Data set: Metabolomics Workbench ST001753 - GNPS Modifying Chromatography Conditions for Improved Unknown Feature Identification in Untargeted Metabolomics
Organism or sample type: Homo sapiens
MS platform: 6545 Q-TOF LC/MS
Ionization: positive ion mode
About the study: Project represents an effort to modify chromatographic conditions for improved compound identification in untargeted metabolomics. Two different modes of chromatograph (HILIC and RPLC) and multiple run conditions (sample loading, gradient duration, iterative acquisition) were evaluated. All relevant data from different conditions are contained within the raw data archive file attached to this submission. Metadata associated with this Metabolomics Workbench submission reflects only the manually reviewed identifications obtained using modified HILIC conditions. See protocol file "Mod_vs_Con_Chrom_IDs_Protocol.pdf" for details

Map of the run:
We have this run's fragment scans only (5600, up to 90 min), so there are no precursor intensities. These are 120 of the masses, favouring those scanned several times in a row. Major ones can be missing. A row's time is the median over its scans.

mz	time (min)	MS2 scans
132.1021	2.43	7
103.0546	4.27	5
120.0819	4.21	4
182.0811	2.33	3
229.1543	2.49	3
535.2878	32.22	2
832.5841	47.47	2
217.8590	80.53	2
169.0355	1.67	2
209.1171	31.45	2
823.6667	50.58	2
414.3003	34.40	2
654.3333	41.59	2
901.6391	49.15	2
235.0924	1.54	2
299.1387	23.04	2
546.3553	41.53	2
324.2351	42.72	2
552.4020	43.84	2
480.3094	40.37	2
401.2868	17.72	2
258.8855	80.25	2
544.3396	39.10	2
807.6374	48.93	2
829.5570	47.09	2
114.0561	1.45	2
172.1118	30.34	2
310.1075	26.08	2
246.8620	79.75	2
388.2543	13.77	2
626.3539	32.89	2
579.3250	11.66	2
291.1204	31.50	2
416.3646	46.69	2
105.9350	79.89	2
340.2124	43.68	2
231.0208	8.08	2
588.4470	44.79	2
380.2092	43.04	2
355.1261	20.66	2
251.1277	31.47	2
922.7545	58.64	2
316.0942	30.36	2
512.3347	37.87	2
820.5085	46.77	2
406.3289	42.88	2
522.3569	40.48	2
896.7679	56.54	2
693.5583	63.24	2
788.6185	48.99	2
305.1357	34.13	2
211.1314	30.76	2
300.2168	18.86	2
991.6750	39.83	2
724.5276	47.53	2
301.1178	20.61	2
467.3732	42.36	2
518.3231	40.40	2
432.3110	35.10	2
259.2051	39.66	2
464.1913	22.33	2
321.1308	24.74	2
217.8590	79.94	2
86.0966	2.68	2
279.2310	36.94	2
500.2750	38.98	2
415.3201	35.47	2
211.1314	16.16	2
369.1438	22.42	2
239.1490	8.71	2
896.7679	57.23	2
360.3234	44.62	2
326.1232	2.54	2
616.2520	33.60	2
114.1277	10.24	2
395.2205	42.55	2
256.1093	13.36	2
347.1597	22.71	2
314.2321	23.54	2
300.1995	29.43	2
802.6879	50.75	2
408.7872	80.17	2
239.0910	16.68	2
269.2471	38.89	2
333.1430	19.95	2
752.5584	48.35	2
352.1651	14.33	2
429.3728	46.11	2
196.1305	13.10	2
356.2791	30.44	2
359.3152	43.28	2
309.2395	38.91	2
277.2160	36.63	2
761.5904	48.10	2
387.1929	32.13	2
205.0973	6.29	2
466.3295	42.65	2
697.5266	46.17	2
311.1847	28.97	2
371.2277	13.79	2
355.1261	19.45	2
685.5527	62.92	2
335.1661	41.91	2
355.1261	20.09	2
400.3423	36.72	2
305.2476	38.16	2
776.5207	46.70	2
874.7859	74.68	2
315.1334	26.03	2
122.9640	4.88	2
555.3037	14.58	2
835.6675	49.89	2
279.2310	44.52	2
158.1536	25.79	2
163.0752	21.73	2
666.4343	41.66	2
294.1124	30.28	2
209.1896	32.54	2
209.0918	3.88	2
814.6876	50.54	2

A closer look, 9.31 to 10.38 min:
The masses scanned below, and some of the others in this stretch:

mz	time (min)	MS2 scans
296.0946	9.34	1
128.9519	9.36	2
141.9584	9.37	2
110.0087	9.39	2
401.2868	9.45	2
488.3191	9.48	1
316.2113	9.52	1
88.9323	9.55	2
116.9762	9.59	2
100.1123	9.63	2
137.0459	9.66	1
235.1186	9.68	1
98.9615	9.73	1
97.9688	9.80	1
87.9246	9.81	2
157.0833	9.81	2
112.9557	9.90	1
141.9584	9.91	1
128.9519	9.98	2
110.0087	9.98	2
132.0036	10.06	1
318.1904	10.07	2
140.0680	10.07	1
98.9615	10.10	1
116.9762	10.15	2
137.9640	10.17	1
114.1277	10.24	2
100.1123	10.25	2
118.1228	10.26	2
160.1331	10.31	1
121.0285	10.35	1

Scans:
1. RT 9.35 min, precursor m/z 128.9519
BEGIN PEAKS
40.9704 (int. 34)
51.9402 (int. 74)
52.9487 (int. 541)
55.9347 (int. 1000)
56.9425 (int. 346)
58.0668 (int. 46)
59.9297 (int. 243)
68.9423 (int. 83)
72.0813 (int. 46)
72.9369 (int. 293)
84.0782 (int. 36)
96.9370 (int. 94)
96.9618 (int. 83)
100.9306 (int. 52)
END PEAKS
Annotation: Likely inorganic or metal-containing ion. Estimated probability 0.80.

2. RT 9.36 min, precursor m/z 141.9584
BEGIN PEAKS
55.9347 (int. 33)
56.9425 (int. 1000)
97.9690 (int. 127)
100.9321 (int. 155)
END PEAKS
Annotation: Likely inorganic or metal-containing ion. Estimated probability 0.80.

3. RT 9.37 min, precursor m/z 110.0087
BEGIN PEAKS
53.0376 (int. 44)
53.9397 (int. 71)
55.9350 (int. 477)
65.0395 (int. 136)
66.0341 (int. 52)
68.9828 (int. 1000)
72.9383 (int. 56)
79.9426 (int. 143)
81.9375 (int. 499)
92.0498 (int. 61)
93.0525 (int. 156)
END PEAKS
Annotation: Likely inorganic or metal-containing ion. Estimated probability 0.80.

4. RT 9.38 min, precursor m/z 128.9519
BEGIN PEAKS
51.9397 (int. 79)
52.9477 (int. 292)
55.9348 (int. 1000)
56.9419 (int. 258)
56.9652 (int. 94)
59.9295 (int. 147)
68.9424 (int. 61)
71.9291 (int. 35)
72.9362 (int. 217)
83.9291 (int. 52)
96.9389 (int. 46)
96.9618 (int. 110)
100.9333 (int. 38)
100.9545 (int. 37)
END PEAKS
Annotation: Likely inorganic or metal-containing ion. Estimated probability 0.80.

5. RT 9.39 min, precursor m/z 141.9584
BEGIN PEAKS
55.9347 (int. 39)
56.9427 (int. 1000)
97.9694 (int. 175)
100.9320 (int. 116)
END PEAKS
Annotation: Likely inorganic or metal-containing ion. Estimated probability 0.80.

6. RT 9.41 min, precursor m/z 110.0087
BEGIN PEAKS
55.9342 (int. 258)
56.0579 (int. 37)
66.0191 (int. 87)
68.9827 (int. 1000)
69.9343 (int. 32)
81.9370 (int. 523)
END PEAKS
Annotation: Likely inorganic or metal-containing ion. Estimated probability 0.80.

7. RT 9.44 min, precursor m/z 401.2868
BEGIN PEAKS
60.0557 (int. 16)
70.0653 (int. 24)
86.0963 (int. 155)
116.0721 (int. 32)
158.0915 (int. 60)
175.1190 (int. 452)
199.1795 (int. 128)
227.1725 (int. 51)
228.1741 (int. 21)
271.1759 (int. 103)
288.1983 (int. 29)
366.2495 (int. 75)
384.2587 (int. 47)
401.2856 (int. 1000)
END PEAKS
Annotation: [M+H]+ of C18H36N6O4: isoleucylleucylarginine, CCC(C)C(N)C(=O)NC(CC(C)C)C(=O)NC(CCCN=C(N)N)C(=O)O, or an isomer much like it. Estimated probability 0.94. Class: Polypeptides.
Fragment ions: 401.2856: precursor | 384.2587: C18H34N5O4+ | 366.2495: C18H32N5O3+ | 271.1759: C12H23N4O3+ | 199.1795: C11H23N2O+ | 175.1190: C6H15N4O2+ | 158.0915: C6H12N3O2+ | 86.0963: C5H12N+ | 70.0653: C4H8N+

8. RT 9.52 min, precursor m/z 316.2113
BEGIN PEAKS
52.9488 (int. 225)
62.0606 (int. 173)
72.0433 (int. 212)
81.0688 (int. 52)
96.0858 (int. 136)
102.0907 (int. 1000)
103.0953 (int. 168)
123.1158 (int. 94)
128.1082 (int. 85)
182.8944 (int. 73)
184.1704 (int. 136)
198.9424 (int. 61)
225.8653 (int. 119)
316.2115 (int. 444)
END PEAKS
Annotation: Likely formula C16H29NO5 ([M+H]+, ion C16H30NO5+). A better scan would help confirm this. Estimated probability 0.81.
Structure candidates for C16H29NO5 [M+H]+, most likely first: COC(=O)CCC(=O)OCCN1C(C)(C)CC(O)CC1(C)C (0.09) | CC1(C)CC(OC(=O)CCCC(=O)O)CC(C)(C)N1CCO (in silico) (0.03) | other (0.88)
Fragment ions: 316.2115: precursor | 184.1704: C11H22NO+ | 128.1082: C7H14NO+ | 123.1158: C9H15+ | 102.0907: C5H12NO+ | 81.0688: C6H9+ | 72.0433: C3H6NO+ | 62.0606: C2H8NO+

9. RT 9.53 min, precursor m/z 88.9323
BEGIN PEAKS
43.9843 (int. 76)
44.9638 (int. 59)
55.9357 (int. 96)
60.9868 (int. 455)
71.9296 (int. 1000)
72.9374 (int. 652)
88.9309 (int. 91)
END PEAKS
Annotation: Likely inorganic or metal-containing ion. Estimated probability 0.80.

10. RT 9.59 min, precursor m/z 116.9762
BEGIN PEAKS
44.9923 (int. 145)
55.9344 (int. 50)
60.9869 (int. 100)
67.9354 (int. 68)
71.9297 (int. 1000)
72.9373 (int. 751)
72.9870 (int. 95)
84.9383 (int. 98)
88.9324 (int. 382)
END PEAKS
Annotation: Likely inorganic or metal-containing ion. Estimated probability 0.80.

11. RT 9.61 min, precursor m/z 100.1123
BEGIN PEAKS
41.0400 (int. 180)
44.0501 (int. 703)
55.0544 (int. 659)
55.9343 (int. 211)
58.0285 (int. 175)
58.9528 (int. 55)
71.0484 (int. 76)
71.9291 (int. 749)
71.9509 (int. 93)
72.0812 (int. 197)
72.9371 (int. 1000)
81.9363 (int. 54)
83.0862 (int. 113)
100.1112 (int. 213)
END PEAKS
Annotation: Likely formula C6H13N ([M+H]+, ion C6H14N+).

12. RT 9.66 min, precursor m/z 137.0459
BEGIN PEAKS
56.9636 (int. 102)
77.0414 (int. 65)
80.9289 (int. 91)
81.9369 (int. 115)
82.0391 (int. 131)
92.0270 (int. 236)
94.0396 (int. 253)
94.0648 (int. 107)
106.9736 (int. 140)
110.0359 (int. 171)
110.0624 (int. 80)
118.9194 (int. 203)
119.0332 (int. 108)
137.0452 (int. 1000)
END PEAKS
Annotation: Likely formula C5H4N4O ([M+H]+, ion C5H5N4O+).

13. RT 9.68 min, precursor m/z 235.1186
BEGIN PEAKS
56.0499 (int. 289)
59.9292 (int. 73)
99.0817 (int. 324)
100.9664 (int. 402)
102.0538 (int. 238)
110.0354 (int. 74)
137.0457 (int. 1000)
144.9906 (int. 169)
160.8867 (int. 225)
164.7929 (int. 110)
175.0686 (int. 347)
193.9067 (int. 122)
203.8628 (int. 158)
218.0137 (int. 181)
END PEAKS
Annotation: Fragments with one fitting formula: 102.0538 C4H8NO2+, 56.0499 C3H6N+.

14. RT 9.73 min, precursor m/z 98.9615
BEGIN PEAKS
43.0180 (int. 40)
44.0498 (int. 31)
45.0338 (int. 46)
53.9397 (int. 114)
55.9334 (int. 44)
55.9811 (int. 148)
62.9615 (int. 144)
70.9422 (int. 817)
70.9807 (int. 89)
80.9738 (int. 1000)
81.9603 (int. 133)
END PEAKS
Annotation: Likely inorganic or metal-containing ion. Estimated probability 0.80.

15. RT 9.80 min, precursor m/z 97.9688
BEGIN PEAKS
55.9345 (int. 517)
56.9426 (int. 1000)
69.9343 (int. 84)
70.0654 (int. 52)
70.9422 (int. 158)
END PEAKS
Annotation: Likely inorganic or metal-containing ion. Estimated probability 0.80.

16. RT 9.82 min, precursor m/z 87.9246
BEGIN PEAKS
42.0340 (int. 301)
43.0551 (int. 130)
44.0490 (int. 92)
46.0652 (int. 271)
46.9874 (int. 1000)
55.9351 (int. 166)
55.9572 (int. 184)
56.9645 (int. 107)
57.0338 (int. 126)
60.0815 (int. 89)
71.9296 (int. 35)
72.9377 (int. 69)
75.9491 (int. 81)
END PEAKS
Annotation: Not annotated.

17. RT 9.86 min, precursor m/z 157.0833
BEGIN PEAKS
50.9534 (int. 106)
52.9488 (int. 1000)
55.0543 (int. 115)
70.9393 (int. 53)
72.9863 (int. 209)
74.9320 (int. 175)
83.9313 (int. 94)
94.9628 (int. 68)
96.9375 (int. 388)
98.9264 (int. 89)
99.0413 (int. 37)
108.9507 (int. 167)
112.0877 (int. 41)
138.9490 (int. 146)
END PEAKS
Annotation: Likely inorganic or metal-containing ion. A better scan would help confirm this. Estimated probability 0.78.

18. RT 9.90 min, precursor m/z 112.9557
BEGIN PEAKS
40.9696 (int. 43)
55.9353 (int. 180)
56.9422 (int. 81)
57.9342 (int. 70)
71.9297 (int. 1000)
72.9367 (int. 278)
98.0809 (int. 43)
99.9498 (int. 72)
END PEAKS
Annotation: Likely inorganic or metal-containing ion. Estimated probability 0.80.

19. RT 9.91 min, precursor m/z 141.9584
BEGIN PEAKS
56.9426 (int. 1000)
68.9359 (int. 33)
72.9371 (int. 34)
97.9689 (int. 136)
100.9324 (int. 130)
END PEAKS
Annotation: Likely inorganic or metal-containing ion. Estimated probability 0.80.

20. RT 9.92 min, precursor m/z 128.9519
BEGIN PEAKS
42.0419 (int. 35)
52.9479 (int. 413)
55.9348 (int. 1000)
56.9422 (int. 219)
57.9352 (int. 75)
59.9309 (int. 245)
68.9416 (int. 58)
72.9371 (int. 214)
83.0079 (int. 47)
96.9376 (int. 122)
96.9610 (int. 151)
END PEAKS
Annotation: Likely inorganic or metal-containing ion. Estimated probability 0.80.

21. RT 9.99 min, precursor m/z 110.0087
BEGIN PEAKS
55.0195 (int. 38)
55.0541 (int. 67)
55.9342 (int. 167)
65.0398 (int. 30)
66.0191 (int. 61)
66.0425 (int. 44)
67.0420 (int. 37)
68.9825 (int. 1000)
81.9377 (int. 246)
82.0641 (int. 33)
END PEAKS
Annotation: Likely inorganic or metal-containing ion. Estimated probability 0.80.

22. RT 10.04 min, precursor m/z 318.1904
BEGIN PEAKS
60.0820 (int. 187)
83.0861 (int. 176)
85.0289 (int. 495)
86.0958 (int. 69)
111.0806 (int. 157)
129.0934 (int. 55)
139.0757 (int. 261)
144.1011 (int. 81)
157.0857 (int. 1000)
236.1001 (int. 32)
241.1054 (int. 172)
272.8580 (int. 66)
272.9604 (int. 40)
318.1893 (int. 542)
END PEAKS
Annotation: Lipid: CAR 8:1;O2 (C15H27NO6, [M+H]+).
Fragment ions: 318.1893: precursor | 241.1054: C12H17O5+ | 157.0857: C8H13O3+ | 144.1011: C7H14NO2+ | 139.0757: C8H11O2+ | 111.0806: C7H11O+ | 86.0958: C5H12N+ | 85.0289: C4H5O2+ | 83.0861: C6H11+ | 60.0820: C3H10N+

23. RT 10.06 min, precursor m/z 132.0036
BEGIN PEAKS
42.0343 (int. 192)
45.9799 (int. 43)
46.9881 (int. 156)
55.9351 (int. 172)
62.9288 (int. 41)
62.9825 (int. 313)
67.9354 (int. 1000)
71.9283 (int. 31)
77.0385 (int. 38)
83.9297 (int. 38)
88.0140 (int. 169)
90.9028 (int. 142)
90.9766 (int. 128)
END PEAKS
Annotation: Likely inorganic or metal-containing ion. Estimated probability 0.80.

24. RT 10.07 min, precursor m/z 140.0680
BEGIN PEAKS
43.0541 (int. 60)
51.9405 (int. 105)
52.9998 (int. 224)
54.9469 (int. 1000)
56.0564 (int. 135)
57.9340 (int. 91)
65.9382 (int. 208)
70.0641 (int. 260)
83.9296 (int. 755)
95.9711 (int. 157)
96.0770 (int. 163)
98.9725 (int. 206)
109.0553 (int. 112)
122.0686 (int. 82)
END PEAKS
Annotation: Likely inorganic or metal-containing ion. Estimated probability 0.80.

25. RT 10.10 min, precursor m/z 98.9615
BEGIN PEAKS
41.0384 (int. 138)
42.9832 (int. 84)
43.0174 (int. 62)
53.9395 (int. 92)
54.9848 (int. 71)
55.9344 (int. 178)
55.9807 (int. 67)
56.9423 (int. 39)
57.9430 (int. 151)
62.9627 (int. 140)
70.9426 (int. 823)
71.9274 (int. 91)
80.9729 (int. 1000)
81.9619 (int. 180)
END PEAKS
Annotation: Likely inorganic or metal-containing ion. Estimated probability 0.80.

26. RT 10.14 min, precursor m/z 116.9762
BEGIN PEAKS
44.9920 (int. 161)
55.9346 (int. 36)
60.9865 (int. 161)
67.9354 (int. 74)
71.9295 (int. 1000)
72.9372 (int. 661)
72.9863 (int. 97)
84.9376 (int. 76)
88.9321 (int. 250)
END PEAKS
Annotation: Likely inorganic or metal-containing ion. Estimated probability 0.80.

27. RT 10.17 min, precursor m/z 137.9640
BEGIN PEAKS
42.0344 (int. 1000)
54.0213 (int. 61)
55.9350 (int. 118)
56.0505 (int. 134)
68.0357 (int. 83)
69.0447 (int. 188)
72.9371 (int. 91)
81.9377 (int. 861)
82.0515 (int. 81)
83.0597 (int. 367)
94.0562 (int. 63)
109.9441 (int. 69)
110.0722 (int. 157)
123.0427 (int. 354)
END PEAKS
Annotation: Likely iron adduct ion: FeC4H4NO+. Estimated probability 0.89.

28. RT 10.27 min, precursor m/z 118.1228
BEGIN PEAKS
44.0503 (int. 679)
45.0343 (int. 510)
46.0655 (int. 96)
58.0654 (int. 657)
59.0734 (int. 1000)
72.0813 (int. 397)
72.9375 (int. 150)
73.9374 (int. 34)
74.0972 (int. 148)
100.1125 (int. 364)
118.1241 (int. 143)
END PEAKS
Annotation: Likely N,N-Diethylethanolamine, CCN(CC)CCO (C6H15NO, [M+H]+). Estimated probability 0.80. Class: Organonitrogen compounds.
Structure candidates for C6H15NO [M+H]+, most likely first: N,N-Diethylethanolamine, CCN(CC)CCO (0.80) | other (0.20)
Fragment ions: 100.1125: C6H14N+ | 74.0972: C4H12N+ | 72.0813: C4H10N+ | 58.0654: C3H8N+ | 46.0655: C2H8N+ | 45.0343: C2H5O+ | 44.0503: C2H6N+

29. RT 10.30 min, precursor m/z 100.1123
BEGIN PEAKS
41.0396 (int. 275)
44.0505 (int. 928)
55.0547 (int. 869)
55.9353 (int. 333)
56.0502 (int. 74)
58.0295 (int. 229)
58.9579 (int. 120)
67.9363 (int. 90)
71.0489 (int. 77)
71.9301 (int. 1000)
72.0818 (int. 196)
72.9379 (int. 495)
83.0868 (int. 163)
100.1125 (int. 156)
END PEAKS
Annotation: Likely formula C6H13N ([M+H]+, ion C6H14N+).

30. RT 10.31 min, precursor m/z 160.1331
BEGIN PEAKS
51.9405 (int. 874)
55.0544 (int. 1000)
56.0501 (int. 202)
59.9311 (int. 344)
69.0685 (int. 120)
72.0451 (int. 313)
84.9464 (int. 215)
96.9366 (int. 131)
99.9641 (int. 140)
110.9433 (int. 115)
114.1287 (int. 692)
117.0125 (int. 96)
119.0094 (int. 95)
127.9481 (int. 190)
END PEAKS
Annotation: Ion formula C8H18NO2+; adduct and structure open. Estimated probability 1.00.
Fragment ions: 114.1287: C7H16N+ | 72.0451: C3H6NO+ | 69.0685: C5H9+ | 56.0501: C3H6N+ | 55.0544: C4H7+

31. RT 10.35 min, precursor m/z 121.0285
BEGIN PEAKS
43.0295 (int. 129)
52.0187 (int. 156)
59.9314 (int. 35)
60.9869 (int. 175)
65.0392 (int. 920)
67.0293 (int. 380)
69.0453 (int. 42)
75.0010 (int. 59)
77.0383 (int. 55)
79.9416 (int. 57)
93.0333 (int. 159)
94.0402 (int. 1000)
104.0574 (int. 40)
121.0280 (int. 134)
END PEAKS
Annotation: Mass differences fit CO to 93.0333. Fragments with one fitting formula: 77.0383 C6H5+, 67.0293 C3H3N2+, 65.0392 C5H5+, 52.0187 C3H2N+.

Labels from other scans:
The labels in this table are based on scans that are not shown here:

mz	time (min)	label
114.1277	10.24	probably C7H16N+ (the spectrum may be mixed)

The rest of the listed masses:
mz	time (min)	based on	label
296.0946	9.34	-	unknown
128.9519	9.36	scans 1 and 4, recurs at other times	probably an inorganic or metal-containing ion (perhaps background, or a peak's tail)
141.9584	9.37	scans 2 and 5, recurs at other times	probably an inorganic or metal-containing ion (perhaps background, or a peak's tail)
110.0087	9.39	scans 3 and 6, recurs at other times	probably an inorganic or metal-containing ion (perhaps background, or a peak's tail)
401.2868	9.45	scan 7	isoleucylleucylarginine or an isomer, C18H36N6O4 [M+H]+
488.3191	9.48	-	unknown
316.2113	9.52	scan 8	probably C16H29NO5 [M+H]+
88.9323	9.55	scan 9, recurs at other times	probably an inorganic or metal-containing ion (perhaps background, or a peak's tail)
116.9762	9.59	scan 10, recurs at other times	probably an inorganic or metal-containing ion (perhaps background, or a peak's tail)
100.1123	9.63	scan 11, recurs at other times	probably C6H13N [M+H]+ (perhaps background, or a peak's tail)
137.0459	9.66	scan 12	probably C5H4N4O [M+H]+
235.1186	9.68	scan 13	unknown
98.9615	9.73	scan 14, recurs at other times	probably an inorganic or metal-containing ion (perhaps background, or a peak's tail)
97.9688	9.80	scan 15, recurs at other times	probably an inorganic or metal-containing ion (perhaps background, or a peak's tail)
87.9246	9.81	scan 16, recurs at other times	unknown (perhaps background, or a peak's tail)
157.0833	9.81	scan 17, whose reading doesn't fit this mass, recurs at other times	unknown (perhaps background, or a peak's tail)
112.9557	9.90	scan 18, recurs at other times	probably an inorganic or metal-containing ion (perhaps background, or a peak's tail)
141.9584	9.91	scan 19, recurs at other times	probably an inorganic or metal-containing ion (perhaps background, or a peak's tail)
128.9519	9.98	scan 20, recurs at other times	probably an inorganic or metal-containing ion (perhaps background, or a peak's tail)
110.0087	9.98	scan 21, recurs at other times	probably an inorganic or metal-containing ion (perhaps background, or a peak's tail)
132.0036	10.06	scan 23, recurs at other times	probably an inorganic or metal-containing ion (perhaps background, or a peak's tail)
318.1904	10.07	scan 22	CAR 8:1;O2, C15H27NO6 [M+H]+
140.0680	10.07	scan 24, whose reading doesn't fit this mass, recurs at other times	unknown (perhaps background, or a peak's tail)
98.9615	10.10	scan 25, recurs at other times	probably an inorganic or metal-containing ion (perhaps background, or a peak's tail)
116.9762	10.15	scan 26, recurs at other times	probably an inorganic or metal-containing ion (perhaps background, or a peak's tail)
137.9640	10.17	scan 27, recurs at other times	probably an iron adduct ion (perhaps background, or a peak's tail)
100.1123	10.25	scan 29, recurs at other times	probably C6H13N [M+H]+ (perhaps background, or a peak's tail)
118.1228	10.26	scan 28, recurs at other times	likely N,N-Diethylethanolamine, C6H15NO [M+H]+, usually a lab contaminant (perhaps background, or a peak's tail)
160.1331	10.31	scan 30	C8H18NO2+
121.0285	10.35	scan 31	unknown